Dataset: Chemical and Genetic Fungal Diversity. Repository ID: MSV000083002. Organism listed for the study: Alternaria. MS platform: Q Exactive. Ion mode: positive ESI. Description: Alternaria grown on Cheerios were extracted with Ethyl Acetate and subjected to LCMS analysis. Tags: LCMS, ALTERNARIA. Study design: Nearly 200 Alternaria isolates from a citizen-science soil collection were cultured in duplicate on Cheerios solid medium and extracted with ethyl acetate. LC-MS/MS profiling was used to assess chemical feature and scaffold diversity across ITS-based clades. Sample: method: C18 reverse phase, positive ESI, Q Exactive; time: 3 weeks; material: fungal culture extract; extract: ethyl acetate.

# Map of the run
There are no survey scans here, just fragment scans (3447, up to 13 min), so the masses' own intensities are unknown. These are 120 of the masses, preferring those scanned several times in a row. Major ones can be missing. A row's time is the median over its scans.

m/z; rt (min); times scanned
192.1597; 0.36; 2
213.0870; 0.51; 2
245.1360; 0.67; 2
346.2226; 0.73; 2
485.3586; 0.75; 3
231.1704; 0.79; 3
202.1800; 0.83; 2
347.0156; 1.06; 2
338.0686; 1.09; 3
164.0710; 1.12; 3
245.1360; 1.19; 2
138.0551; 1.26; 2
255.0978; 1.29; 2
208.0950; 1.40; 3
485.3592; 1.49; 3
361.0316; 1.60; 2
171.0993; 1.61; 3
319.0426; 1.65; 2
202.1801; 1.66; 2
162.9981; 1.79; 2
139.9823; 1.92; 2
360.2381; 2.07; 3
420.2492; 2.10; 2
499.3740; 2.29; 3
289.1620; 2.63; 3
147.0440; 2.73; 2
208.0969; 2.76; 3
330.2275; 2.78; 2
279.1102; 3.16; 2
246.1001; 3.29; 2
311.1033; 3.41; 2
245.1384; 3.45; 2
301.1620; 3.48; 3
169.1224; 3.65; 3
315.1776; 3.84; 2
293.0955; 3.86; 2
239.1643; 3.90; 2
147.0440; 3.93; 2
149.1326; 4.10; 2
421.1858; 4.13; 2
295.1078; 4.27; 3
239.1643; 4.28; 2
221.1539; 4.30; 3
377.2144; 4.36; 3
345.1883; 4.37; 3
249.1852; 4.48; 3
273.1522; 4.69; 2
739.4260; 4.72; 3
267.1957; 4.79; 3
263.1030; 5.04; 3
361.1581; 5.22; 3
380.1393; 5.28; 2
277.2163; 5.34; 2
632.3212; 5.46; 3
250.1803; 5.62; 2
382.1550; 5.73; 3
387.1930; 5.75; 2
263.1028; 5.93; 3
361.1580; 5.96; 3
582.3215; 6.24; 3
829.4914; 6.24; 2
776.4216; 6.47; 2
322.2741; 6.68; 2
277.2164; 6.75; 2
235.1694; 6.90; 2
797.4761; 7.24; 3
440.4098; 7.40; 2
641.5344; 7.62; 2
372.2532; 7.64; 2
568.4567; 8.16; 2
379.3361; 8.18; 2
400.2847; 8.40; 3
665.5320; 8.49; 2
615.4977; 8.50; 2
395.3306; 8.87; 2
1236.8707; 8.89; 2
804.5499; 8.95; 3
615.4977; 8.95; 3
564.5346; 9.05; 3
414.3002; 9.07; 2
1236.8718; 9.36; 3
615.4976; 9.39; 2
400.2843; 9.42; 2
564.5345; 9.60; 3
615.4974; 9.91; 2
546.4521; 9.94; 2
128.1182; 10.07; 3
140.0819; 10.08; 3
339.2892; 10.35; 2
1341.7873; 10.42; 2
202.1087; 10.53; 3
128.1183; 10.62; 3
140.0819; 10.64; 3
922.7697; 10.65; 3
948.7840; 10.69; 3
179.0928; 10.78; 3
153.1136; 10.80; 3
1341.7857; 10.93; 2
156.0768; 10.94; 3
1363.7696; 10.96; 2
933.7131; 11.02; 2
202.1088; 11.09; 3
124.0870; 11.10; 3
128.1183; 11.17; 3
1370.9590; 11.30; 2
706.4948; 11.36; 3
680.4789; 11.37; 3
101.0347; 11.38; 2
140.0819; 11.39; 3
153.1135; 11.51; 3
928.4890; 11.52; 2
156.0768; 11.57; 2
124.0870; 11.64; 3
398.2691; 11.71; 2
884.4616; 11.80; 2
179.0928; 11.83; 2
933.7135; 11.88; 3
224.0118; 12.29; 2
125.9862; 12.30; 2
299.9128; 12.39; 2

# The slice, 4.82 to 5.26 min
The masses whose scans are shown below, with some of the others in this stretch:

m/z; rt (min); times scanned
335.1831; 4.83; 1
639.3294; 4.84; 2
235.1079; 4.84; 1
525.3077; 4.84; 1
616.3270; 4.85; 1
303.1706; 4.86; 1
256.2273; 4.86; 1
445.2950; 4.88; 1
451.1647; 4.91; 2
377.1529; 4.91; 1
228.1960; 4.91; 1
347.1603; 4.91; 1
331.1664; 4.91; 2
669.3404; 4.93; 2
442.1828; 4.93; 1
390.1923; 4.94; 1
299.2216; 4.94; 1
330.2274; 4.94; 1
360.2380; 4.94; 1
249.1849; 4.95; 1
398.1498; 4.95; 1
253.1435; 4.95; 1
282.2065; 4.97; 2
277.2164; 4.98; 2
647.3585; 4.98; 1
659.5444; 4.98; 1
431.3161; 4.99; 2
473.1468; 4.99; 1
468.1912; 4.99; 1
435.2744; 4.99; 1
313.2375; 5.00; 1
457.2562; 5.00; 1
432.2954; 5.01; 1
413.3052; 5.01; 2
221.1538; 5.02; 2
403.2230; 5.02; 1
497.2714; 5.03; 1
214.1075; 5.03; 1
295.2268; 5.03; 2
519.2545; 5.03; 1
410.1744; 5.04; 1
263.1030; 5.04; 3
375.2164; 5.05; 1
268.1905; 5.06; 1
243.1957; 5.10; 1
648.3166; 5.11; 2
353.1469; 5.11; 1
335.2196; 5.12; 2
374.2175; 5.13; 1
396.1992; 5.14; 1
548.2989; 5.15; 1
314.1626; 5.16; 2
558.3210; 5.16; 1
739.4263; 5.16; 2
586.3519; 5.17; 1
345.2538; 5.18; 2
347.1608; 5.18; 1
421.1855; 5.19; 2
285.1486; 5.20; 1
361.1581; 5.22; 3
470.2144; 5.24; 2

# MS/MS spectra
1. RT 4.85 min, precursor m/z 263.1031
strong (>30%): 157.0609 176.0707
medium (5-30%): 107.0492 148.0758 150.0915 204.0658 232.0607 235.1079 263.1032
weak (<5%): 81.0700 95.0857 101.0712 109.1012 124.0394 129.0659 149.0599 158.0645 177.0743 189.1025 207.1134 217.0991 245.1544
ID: Likely formula C13H14N2O4 ([M+H]+, ion C13H15N2O4+). (p = 0.91).
Peak formulas, by exact mass: 263.1032 C13H15N2O4+ (precursor); 235.1079 C12H15N2O3+; 232.0607 C12H10NO4+; 204.0658 C11H10NO3+; 176.0707 C10H10NO2+; 157.0609 C6H9N2O3+; 150.0915 C9H12NO+; 148.0758 C9H10NO+; 107.0492 C7H7O+
Ranked candidates for C13H14N2O4 [M+H]+: CN1C(=O)C(=O)N(C)C(Cc2ccc(O)cc2)C1=O (in silico) (0.21); something else (0.79)

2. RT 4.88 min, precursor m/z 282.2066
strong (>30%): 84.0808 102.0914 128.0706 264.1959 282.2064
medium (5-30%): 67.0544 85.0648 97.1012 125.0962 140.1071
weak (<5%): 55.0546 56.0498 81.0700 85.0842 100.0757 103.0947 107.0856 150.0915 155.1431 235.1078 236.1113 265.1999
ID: Likely formula C16H27NO3 ([M+H]+, ion C16H28NO3+). (p = 0.96).
Peak formulas, by exact mass: 282.2064 C16H28NO3+ (precursor); 264.1959 C16H26NO2+; 140.1071 C8H14NO+; 128.0706 C6H10NO2+; 125.0962 C8H13O+; 102.0914 C5H12NO+; 100.0757 C5H10NO+; 97.1012 C7H13+; 85.0648 C5H9O+; 84.0808 C5H10N+; 67.0544 C5H7+; 56.0498 C3H6N+; 55.0546 C4H7+
Ranked candidates for C16H27NO3 [M+H]+: CC=CCCCCC(=O)C(C)C(=O)N1CCCC1CO (0.25); something else (0.75)

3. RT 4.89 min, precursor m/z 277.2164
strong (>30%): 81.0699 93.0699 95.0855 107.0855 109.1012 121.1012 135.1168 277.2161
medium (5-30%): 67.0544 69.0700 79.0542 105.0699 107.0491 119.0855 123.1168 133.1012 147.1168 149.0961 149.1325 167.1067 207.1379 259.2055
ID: Ion formula C18H29O2+; adduct and structure open. (p = 1.00).
Peak formulas, by exact mass: 277.2161 C18H29O2+ (precursor); 259.2055 C18H27O+; 207.1379 C13H19O2+; 167.1067 C10H15O2+; 149.1325 C11H17+; 149.0961 C10H13O+; 147.1168 C11H15+; 135.1168 C10H15+; 133.1012 C10H13+; 123.1168 C9H15+; 121.1012 C9H13+; 119.0855 C9H11+; 109.1012 C8H13+; 107.0855 C8H11+; 107.0491 C7H7O+; 105.0699 C8H9+; 95.0855 C7H11+; 93.0699 C7H9+; 81.0699 C6H9+; 79.0542 C6H7+; 69.0700 C5H9+; 67.0544 C5H7+

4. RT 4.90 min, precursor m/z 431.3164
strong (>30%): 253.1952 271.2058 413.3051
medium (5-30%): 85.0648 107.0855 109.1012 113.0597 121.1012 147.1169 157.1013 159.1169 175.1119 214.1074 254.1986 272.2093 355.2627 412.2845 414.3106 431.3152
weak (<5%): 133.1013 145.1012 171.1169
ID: Likely formula C27H42O4 ([M+H]+, ion C27H43O4+). (p = 0.99).
Peak formulas, by exact mass: 431.3152 C27H43O4+ (precursor); 413.3051 C27H41O3+; 355.2627 C24H35O2+; 271.2058 C19H27O+; 253.1952 C19H25+; 175.1119 C12H15O+; 171.1169 C13H15+; 159.1169 C12H15+; 157.1013 C12H13+; 147.1169 C11H15+; 145.1012 C11H13+; 133.1013 C10H13+; 121.1012 C9H13+; 113.0597 C6H9O2+; 109.1012 C8H13+; 107.0855 C8H11+; 85.0648 C5H9O+

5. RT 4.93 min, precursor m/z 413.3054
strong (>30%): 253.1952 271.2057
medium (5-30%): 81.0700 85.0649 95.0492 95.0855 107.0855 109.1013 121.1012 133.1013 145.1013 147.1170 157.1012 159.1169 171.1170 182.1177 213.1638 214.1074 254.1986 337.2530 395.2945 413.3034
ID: Comes out with scan 4, and together they fit one molecule, C27H42O4, as [M+H]+ there and [M+H-H2O]+ here. That would make the ion C27H41O3+.
Peak formulas, by exact mass: 413.3034 C27H41O3+ (precursor); 395.2945 C27H39O2+; 337.2530 C24H33O+; 271.2057 C19H27O+; 253.1952 C19H25+; 213.1638 C16H21+; 171.1170 C13H15+; 159.1169 C12H15+; 157.1012 C12H13+; 147.1170 C11H15+; 145.1013 C11H13+; 133.1013 C10H13+; 121.1012 C9H13+; 109.1013 C8H13+; 107.0855 C8H11+; 95.0855 C7H11+; 95.0492 C6H7O+; 85.0649 C5H9O+; 81.0700 C6H9+

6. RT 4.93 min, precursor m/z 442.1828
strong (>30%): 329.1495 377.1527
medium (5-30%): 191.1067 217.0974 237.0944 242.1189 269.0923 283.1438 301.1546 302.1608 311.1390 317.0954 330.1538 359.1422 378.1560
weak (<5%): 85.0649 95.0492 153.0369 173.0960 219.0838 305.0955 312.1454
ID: Likely formula C20H28N2O4S2 ([M+NH4]+, ion C20H32N3O4S2+). (p = 0.92). Class: Carboxylic acids and derivatives. This ion alone may not settle the call.
Peak formulas, by exact mass: 377.1527 C19H25N2O4S+; 359.1422 C19H23N2O3S+; 312.1454 C16H26NOS2+; 305.0955 C15H17N2O3S+; 301.1546 C17H21N2O3+; 283.1438 C17H19N2O2+; 237.0944 C13H17O2S+; 219.0838 C13H15OS+; 217.0974 C12H13N2O2+; 191.1067 C12H15O2+; 173.0960 C12H13O+; 153.0369 C8H9OS+; 95.0492 C6H7O+; 85.0649 C5H9O+

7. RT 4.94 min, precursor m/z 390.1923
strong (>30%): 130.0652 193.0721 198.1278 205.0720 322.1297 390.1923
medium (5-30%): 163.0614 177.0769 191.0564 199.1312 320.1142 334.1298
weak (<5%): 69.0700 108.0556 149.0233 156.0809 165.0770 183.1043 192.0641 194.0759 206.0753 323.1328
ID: [M+H]+ of C22H23N5O2. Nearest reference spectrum Roquefortine C, C=CC(C)(C)C12CC3C(O)=NC(=Cc4cnc[nH]4)C(=O)N3C1Nc1ccccc12; the fit is partial, so an isomer is as likely.
Peak formulas, by exact mass: 390.1923 C22H24N5O2+ (precursor); 334.1298 C18H16N5O2+; 322.1297 C17H16N5O2+; 320.1142 C17H14N5O2+; 205.0720 C9H9N4O2+; 198.1278 C14H16N+; 193.0721 C8H9N4O2+; 191.0564 C8H7N4O2+; 165.0770 C7H9N4O+; 163.0614 C7H7N4O+; 130.0652 C9H8N+; 108.0556 C5H6N3+; 69.0700 C5H9+

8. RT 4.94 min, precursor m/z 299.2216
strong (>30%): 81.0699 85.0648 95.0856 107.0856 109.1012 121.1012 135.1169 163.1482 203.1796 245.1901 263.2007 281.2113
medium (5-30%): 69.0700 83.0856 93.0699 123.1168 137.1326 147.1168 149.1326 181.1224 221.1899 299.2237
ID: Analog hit: FA 18:2;O3 | [M+H-H2O]+ | delta -12.0000 | -C. 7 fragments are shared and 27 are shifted. That gives C17H31O4+. The scaffold is a hypothesis.
Peak formulas, by exact mass: 299.2237 C17H31O4+ (precursor); 281.2113 C17H29O3+; 263.2007 C17H27O2+; 245.1901 C17H25O+; 149.1326 C11H17+; 147.1168 C11H15+; 137.1326 C10H17+; 135.1169 C10H15+; 123.1168 C9H15+; 121.1012 C9H13+; 109.1012 C8H13+; 107.0856 C8H11+; 95.0856 C7H11+; 93.0699 C7H9+; 85.0648 C5H9O+; 83.0856 C6H11+; 81.0699 C6H9+; 69.0700 C5H9+

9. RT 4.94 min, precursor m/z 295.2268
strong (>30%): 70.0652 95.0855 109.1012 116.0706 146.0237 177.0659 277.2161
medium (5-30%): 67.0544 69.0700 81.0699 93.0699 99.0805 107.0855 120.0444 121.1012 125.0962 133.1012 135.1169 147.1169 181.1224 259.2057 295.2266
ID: Mass differences fit H2O to 277.2161, 2 H2O to 259.2057. Small ions: 147.1169 C11H15+, 135.1169 C10H15+, 133.1012 C10H13+, 125.0962 C8H13O+, 121.1012 C9H13+, 109.1012 C8H13+, 107.0855 C8H11+, 99.0805 C6H11O+, 95.0855 C7H11+, 93.0699 C7H9+, 81.0699 C6H9+, 70.0652 C4H8N+, 69.0700 C5H9+, 67.0544 C5H7+.

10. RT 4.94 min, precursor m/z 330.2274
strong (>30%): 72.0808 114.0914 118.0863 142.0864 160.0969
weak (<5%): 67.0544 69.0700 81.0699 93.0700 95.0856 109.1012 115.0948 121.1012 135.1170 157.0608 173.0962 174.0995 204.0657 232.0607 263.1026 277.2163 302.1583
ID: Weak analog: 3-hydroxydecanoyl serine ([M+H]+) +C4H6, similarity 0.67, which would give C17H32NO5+. Candidate ion formulas, none certain: C17H32NO5+, score 0.60. If right, neutral C17H31NO5, [M+H]+. If C17H32NO5+: fragments: 160.0969 C7H14NO3+, 142.0864 C7H12NO2+, 118.0863 C5H12NO2+, 114.0914 C6H12NO+, 72.0808 C4H10N+.

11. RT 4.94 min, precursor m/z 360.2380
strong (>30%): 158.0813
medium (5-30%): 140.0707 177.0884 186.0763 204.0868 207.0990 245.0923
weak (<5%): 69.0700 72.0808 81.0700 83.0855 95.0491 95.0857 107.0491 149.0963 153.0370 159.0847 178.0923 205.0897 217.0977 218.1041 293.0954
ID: Likely formula C18H33NO6 ([M+H]+, ion C18H34NO6+). (p = 0.77).
Peak formulas, by exact mass: 204.0868 C8H14NO5+; 186.0763 C8H12NO4+; 158.0813 C7H12NO3+; 140.0707 C7H10NO2+

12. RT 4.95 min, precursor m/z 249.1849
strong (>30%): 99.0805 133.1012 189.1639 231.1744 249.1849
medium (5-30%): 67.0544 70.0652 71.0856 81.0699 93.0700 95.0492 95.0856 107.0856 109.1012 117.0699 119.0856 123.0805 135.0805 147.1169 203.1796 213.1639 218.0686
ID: Mass differences fit H2O to 231.1744, 2 H2O to 213.1639, CH2O2 to 203.1796, C2H4O2 to 189.1639. Small ions: 147.1169 C11H15+, 135.0805 C9H11O+, 133.1012 C10H13+, 123.0805 C8H11O+, 119.0856 C9H11+, 117.0699 C9H9+, 109.1012 C8H13+, 107.0856 C8H11+, 99.0805 C6H11O+, 95.0856 C7H11+, 95.0492 C6H7O+, 93.0700 C7H9+, 81.0699 C6H9+, 71.0856 C5H11+, 70.0652 C4H8N+, 67.0544 C5H7+.

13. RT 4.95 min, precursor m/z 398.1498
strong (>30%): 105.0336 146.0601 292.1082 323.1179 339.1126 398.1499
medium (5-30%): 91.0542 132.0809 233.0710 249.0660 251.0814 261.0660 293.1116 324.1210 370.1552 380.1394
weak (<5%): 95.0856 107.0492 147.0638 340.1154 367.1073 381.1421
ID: [M+H]+ of C24H19N3O3, probably benzomalvin E, CN1C(=O)c2ccccc2-n2c(nc3ccccc3c2=O)C1C(O)c1ccccc1. (p = 0.71).
Peak formulas, by exact mass: 398.1499 C24H20N3O3+ (precursor); 380.1394 C24H18N3O2+; 370.1552 C23H20N3O2+; 367.1073 C23H15N2O3+; 339.1126 C22H15N2O2+; 323.1179 C22H15N2O+; 292.1082 C17H14N3O2+ (*C1c2nc3ccccc3c(=O)n2-c2ccccc2C(=O)N1C); 261.0660 C16H9N2O2+; 251.0814 C15H11N2O2+; 249.0660 C15H9N2O2+; 233.0710 C15H9N2O+; 146.0601 C9H8NO+; 132.0809 C9H10N+; 107.0492 C7H7O+ (*C(O)c1ccccc1); 105.0336 C7H5O+ benzoyl; 95.0856 C7H11+; 91.0542 C7H7+ benzyl/tropylium
Ranked candidates for C24H19N3O3 [M+H]+: benzomalvin E, CN1C(=O)c2ccccc2-n2c(nc3ccccc3c2=O)C1C(O)c1ccccc1 (0.71); something else (0.29)

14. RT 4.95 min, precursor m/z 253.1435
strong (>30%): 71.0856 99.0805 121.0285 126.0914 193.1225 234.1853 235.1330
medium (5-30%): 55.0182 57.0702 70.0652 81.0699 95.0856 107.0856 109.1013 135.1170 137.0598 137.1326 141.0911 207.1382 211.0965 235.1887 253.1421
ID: Mass differences fit H2O to 235.1330, CH2O2 to 207.1382, C2H4O2 to 193.1225. Small ions: 141.0911 C8H13O2+, 137.1326 C10H17+, 137.0598 C8H9O2+, 135.1170 C10H15+, 109.1013 C8H13+, 107.0856 C8H11+, 99.0805 C6H11O+, 95.0856 C7H11+, 81.0699 C6H9+, 71.0856 C5H11+, 70.0652 C4H8N+, 57.0702 C4H9+, 55.0182 C3H3O+.

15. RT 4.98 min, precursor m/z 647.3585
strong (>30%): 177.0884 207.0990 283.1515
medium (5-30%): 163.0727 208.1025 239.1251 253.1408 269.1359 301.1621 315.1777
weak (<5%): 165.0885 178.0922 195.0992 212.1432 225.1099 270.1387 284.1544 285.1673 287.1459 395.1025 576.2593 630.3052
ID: Tentative composition C24H47N12O9+. (p = 0.54).
Peak formulas, by exact mass: 315.1777 C12H23N6O4+; 301.1621 C11H21N6O4+; 283.1515 C11H19N6O3+; 269.1359 C10H17N6O3+; 253.1408 C10H17N6O2+; 239.1251 C9H15N6O2+; 207.0990 C8H11N6O+; 177.0884 C7H9N6+; 163.0727 C6H7N6+
Ranked candidates for C24H46N12O9 [M+H]+: COCN(COC)c1nc(NCOCNc2nc(N(COC)COC)nc(N(COC)COC)n2)nc(N(COC)COC)n1 (0.33); something else (0.67)

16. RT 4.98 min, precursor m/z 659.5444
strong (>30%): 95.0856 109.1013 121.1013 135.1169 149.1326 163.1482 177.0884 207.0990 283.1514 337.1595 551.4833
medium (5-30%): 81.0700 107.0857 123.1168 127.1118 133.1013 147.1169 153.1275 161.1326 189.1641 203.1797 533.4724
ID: Small ions: 163.1482 C12H19+, 161.1326 C12H17+, 153.1275 C10H17O+, 149.1326 C11H17+, 147.1169 C11H15+, 135.1169 C10H15+, 133.1013 C10H13+, 127.1118 C8H15O+, 123.1168 C9H15+, 121.1013 C9H13+, 109.1013 C8H13+, 107.0857 C8H11+, 95.0856 C7H11+, 81.0700 C6H9+.

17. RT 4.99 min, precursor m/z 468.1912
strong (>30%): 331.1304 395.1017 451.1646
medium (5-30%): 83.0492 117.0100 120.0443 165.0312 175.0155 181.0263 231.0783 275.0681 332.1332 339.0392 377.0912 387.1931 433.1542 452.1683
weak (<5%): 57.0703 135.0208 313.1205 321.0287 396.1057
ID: Formula C24H32NO5P ([M+Na]+), rings plus double bonds: 10. No structure assigned.
Peak formulas, by exact mass: 451.1646 C24H29NaO5P+; 395.1017 C20H21NaO5P+; 339.0392 C16H13NaO5P+; 120.0443 C7H6NO+; 83.0492 C5H7O+; 57.0703 C4H9+

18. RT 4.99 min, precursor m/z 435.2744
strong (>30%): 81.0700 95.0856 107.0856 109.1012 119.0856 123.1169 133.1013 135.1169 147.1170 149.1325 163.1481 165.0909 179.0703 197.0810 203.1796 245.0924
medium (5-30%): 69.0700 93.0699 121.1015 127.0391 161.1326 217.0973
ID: Tentative composition C25H39O6+. (p = 0.86).
Peak formulas, by exact mass: 203.1796 C15H23+; 197.0810 C10H13O4+; 179.0703 C10H11O3+; 165.0909 C10H13O2+; 163.1481 C12H19+; 161.1326 C12H17+; 149.1325 C11H17+; 147.1170 C11H15+; 135.1169 C10H15+; 133.1013 C10H13+; 127.0391 C6H7O3+; 123.1169 C9H15+; 121.1015 C9H13+; 119.0856 C9H11+; 109.1012 C8H13+; 107.0856 C8H11+; 95.0856 C7H11+; 93.0699 C7H9+; 81.0700 C6H9+; 69.0700 C5H9+

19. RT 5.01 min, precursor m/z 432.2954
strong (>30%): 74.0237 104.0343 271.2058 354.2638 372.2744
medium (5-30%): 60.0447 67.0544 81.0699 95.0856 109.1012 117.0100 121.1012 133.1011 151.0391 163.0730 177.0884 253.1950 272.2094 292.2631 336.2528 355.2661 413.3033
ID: Likely formula C22H41NO7 ([M+H]+, ion C22H42NO7+). (p = 0.89).
Peak formulas, by exact mass: 372.2744 C20H38NO5+; 354.2638 C20H36NO4+; 336.2528 C20H34NO3+; 292.2631 C19H34NO+; 271.2058 C19H27O+; 253.1950 C19H25+; 151.0391 C8H7O3+; 133.1011 C10H13+; 121.1012 C9H13+; 109.1012 C8H13+; 104.0343 C3H6NO3+; 95.0856 C7H11+; 81.0699 C6H9+; 74.0237 C2H4NO2+; 67.0544 C5H7+; 60.0447 C2H6NO+
Ranked candidates for C22H41NO7 [M+H]+: Sphingofungin C, CCCCCCC(O)CCCCCCC=CC(OC(C)=O)C(O)C(O)C(N)C(=O)O (0.21); 4-acetyloxy-2-amino-3,5,14-trihydroxyicos-6-enoic acid, CCCCCCC(O)CCCCCCC=CC(O)C(OC(C)=O)C(O)C(N)C(=O)O (0.04); something else (0.75)

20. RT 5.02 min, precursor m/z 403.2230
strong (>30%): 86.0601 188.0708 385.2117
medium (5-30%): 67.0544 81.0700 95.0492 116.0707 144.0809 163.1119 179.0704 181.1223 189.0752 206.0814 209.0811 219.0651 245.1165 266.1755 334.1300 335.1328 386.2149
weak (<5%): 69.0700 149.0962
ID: Tentative composition C22H31N2O5+. (p = 0.78).
Peak formulas, by exact mass: 385.2117 C22H29N2O4+; 266.1755 C15H24NO3+; 245.1165 C15H17O3+; 219.0651 C12H11O4+; 209.0811 C11H13O4+; 206.0814 C11H12NO3+; 188.0708 C11H10NO2+; 181.1223 C11H17O2+; 179.0704 C10H11O3+; 163.1119 C11H15O+; 149.0962 C10H13O+; 144.0809 C10H10N+; 116.0707 C5H10NO2+; 95.0492 C6H7O+; 86.0601 C4H8NO+; 81.0700 C6H9+; 69.0700 C5H9+; 67.0544 C5H7+

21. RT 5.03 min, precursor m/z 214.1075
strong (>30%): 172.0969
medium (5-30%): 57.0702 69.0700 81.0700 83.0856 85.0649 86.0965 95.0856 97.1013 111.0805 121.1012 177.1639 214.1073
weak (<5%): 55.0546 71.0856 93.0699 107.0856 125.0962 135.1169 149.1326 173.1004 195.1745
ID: Ion formula C10H16NO4+; adduct and structure open. (p = 1.00).
Peak formulas, by exact mass: 214.1073 C10H16NO4+ (precursor); 172.0969 C8H14NO3+; 121.1012 C9H13+; 111.0805 C7H11O+; 107.0856 C8H11+; 97.1013 C7H13+; 95.0856 C7H11+; 86.0965 C5H12N+; 85.0649 C5H9O+; 83.0856 C6H11+; 81.0700 C6H9+; 69.0700 C5H9+; 57.0702 C4H9+

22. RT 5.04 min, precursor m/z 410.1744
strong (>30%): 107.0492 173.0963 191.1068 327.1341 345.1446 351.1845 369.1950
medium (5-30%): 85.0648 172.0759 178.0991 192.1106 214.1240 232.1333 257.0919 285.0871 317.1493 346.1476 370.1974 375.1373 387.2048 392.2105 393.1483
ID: Tentative composition C19H28N3O5S+. (p = 0.57).
Peak formulas, by exact mass: 393.1483 C19H25N2O5S+; 375.1373 C19H23N2O4S+; 345.1446 C18H21N2O5+; 327.1341 C18H19N2O4+; 317.1493 C17H21N2O4+; 257.0919 C14H13N2O3+; 232.1333 C14H18NO2+; 191.1068 C12H15O2+; 173.0963 C12H13O+; 172.0759 C11H10NO+; 107.0492 C7H7O+; 85.0648 C5H9O+

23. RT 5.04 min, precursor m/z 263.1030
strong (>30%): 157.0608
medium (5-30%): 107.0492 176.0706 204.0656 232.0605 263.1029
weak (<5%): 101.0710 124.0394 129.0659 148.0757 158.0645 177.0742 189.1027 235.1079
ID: Ion formula C13H15N2O4+; adduct and structure open. (p = 0.96).
Peak formulas, by exact mass: 263.1029 C13H15N2O4+ (precursor); 232.0605 C12H10NO4+; 204.0656 C11H10NO3+; 176.0706 C10H10NO2+; 157.0608 C6H9N2O3+; 107.0492 C7H7O+

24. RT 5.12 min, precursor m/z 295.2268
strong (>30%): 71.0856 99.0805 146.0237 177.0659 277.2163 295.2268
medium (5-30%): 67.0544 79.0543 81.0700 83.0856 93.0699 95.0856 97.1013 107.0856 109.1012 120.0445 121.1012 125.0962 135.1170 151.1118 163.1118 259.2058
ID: Ion formula C18H31O3+; adduct and structure open. (p = 1.00).
Peak formulas, by exact mass: 295.2268 C18H31O3+ (precursor); 277.2163 C18H29O2+; 259.2058 C18H27O+; 163.1118 C11H15O+; 151.1118 C10H15O+; 135.1170 C10H15+; 125.0962 C8H13O+; 121.1012 C9H13+; 109.1012 C8H13+; 107.0856 C8H11+; 99.0805 C6H11O+; 97.1013 C7H13+; 95.0856 C7H11+; 93.0699 C7H9+; 83.0856 C6H11+; 81.0700 C6H9+; 79.0543 C6H7+; 71.0856 C5H11+; 67.0544 C5H7+

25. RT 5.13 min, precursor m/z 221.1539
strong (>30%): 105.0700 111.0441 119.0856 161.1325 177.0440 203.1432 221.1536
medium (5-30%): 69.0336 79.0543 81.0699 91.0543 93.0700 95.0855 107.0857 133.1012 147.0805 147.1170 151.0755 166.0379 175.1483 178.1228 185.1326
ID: Ion formula C14H21O2+; adduct and structure open. (p = 1.00).
Peak formulas, by exact mass: 221.1536 C14H21O2+ (precursor); 203.1432 C14H19O+; 185.1326 C14H17+; 175.1483 C13H19+; 161.1325 C12H17+; 151.0755 C9H11O2+; 147.1170 C11H15+; 147.0805 C10H11O+; 133.1012 C10H13+; 119.0856 C9H11+; 111.0441 C6H7O2+; 107.0857 C8H11+; 105.0700 C8H9+; 95.0855 C7H11+; 93.0700 C7H9+; 91.0543 C7H7+; 81.0699 C6H9+; 79.0543 C6H7+; 69.0336 C4H5O+

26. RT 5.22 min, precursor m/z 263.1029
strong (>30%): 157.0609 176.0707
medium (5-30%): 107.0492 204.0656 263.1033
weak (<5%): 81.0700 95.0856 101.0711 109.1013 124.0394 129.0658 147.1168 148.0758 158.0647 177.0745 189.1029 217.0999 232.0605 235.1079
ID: Ion formula C13H15N2O4+; adduct and structure open. (p = 0.96).
Peak formulas, by exact mass: 263.1033 C13H15N2O4+ (precursor); 204.0656 C11H10NO3+; 176.0707 C10H10NO2+; 157.0609 C6H9N2O3+; 107.0492 C7H7O+

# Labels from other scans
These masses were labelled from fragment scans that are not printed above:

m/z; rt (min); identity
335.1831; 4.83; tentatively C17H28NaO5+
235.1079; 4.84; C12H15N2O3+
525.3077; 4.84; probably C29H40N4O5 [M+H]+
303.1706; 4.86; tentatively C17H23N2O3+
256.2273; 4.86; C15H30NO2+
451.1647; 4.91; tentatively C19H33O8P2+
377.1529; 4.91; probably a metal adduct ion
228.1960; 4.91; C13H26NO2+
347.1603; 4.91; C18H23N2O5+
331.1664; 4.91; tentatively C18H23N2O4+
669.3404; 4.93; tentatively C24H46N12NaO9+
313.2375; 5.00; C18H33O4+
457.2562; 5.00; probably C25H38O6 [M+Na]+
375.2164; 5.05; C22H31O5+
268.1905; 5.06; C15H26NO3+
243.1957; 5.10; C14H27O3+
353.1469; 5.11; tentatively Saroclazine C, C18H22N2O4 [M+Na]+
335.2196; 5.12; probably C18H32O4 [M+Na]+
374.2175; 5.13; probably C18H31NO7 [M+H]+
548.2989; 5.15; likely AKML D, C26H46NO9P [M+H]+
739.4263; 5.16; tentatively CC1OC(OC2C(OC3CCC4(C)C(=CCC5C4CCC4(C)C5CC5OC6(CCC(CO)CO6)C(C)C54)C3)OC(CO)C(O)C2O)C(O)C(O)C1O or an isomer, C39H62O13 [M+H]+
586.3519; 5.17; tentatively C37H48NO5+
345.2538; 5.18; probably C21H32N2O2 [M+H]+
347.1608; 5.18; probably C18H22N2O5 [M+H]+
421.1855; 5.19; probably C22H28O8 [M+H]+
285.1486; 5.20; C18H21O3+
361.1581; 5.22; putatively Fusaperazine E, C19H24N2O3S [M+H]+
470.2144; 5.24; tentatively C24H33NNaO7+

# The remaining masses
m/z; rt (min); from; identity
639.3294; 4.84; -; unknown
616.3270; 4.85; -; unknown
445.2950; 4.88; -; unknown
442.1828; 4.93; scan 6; probably C20H28N2O4S2 [M+NH4]+
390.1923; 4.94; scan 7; tentatively Roquefortine C or an isomer, C22H23N5O2 [M+H]+
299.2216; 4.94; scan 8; C17H31O4+
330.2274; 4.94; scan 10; unknown
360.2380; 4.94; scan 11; probably C18H33NO6 [M+H]+
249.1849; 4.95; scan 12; unknown
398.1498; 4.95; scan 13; likely benzomalvin E, C24H19N3O3 [M+H]+
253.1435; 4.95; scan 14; unknown
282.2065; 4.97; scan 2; probably C16H27NO3 [M+H]+
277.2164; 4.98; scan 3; C18H29O2+
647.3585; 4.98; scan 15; tentatively C24H47N12O9+
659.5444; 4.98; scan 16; unknown
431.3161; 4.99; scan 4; probably C27H42O4 [M+H]+
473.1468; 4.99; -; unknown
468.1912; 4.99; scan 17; probably C24H32NO5P [M+Na]+
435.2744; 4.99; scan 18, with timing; probably [M+H]+ of the molecule that gives 457.2562 (C25H38O6)
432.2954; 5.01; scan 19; probably C22H41NO7 [M+H]+
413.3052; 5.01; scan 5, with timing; probably [M+H-H2O]+ of the molecule that gives 431.3161 (C27H42O4)
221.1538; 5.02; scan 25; C14H21O2+
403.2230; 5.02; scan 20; tentatively C22H31N2O5+
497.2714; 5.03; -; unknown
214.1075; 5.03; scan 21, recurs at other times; C10H16NO4+ (perhaps background, or a peak's tail)
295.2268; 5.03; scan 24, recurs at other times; C18H31O3+ (perhaps background, or a peak's tail)
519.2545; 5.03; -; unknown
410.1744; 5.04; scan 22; tentatively C19H28N3O5S+
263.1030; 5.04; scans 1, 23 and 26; probably C13H14N2O4 [M+H]+
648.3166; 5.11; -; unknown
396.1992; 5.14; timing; probably [M+Na]+ of the molecule that gives 374.2175 (C18H31NO7)
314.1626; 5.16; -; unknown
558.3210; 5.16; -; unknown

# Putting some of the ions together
- At 4.99 min, 2 masses probably come from one molecule, C27H42O4: 431.3161 [M+H]+ and 413.3052 [M+H-H2O]+.
- At 5.00 min, 2 masses probably come from one molecule, C25H38O6: 457.2562 [M+Na]+ and 435.2744 [M+H]+.
- At 5.13 min, 2 masses probably come from one molecule, C18H31NO7: 374.2175 [M+H]+ and 396.1992 [M+Na]+.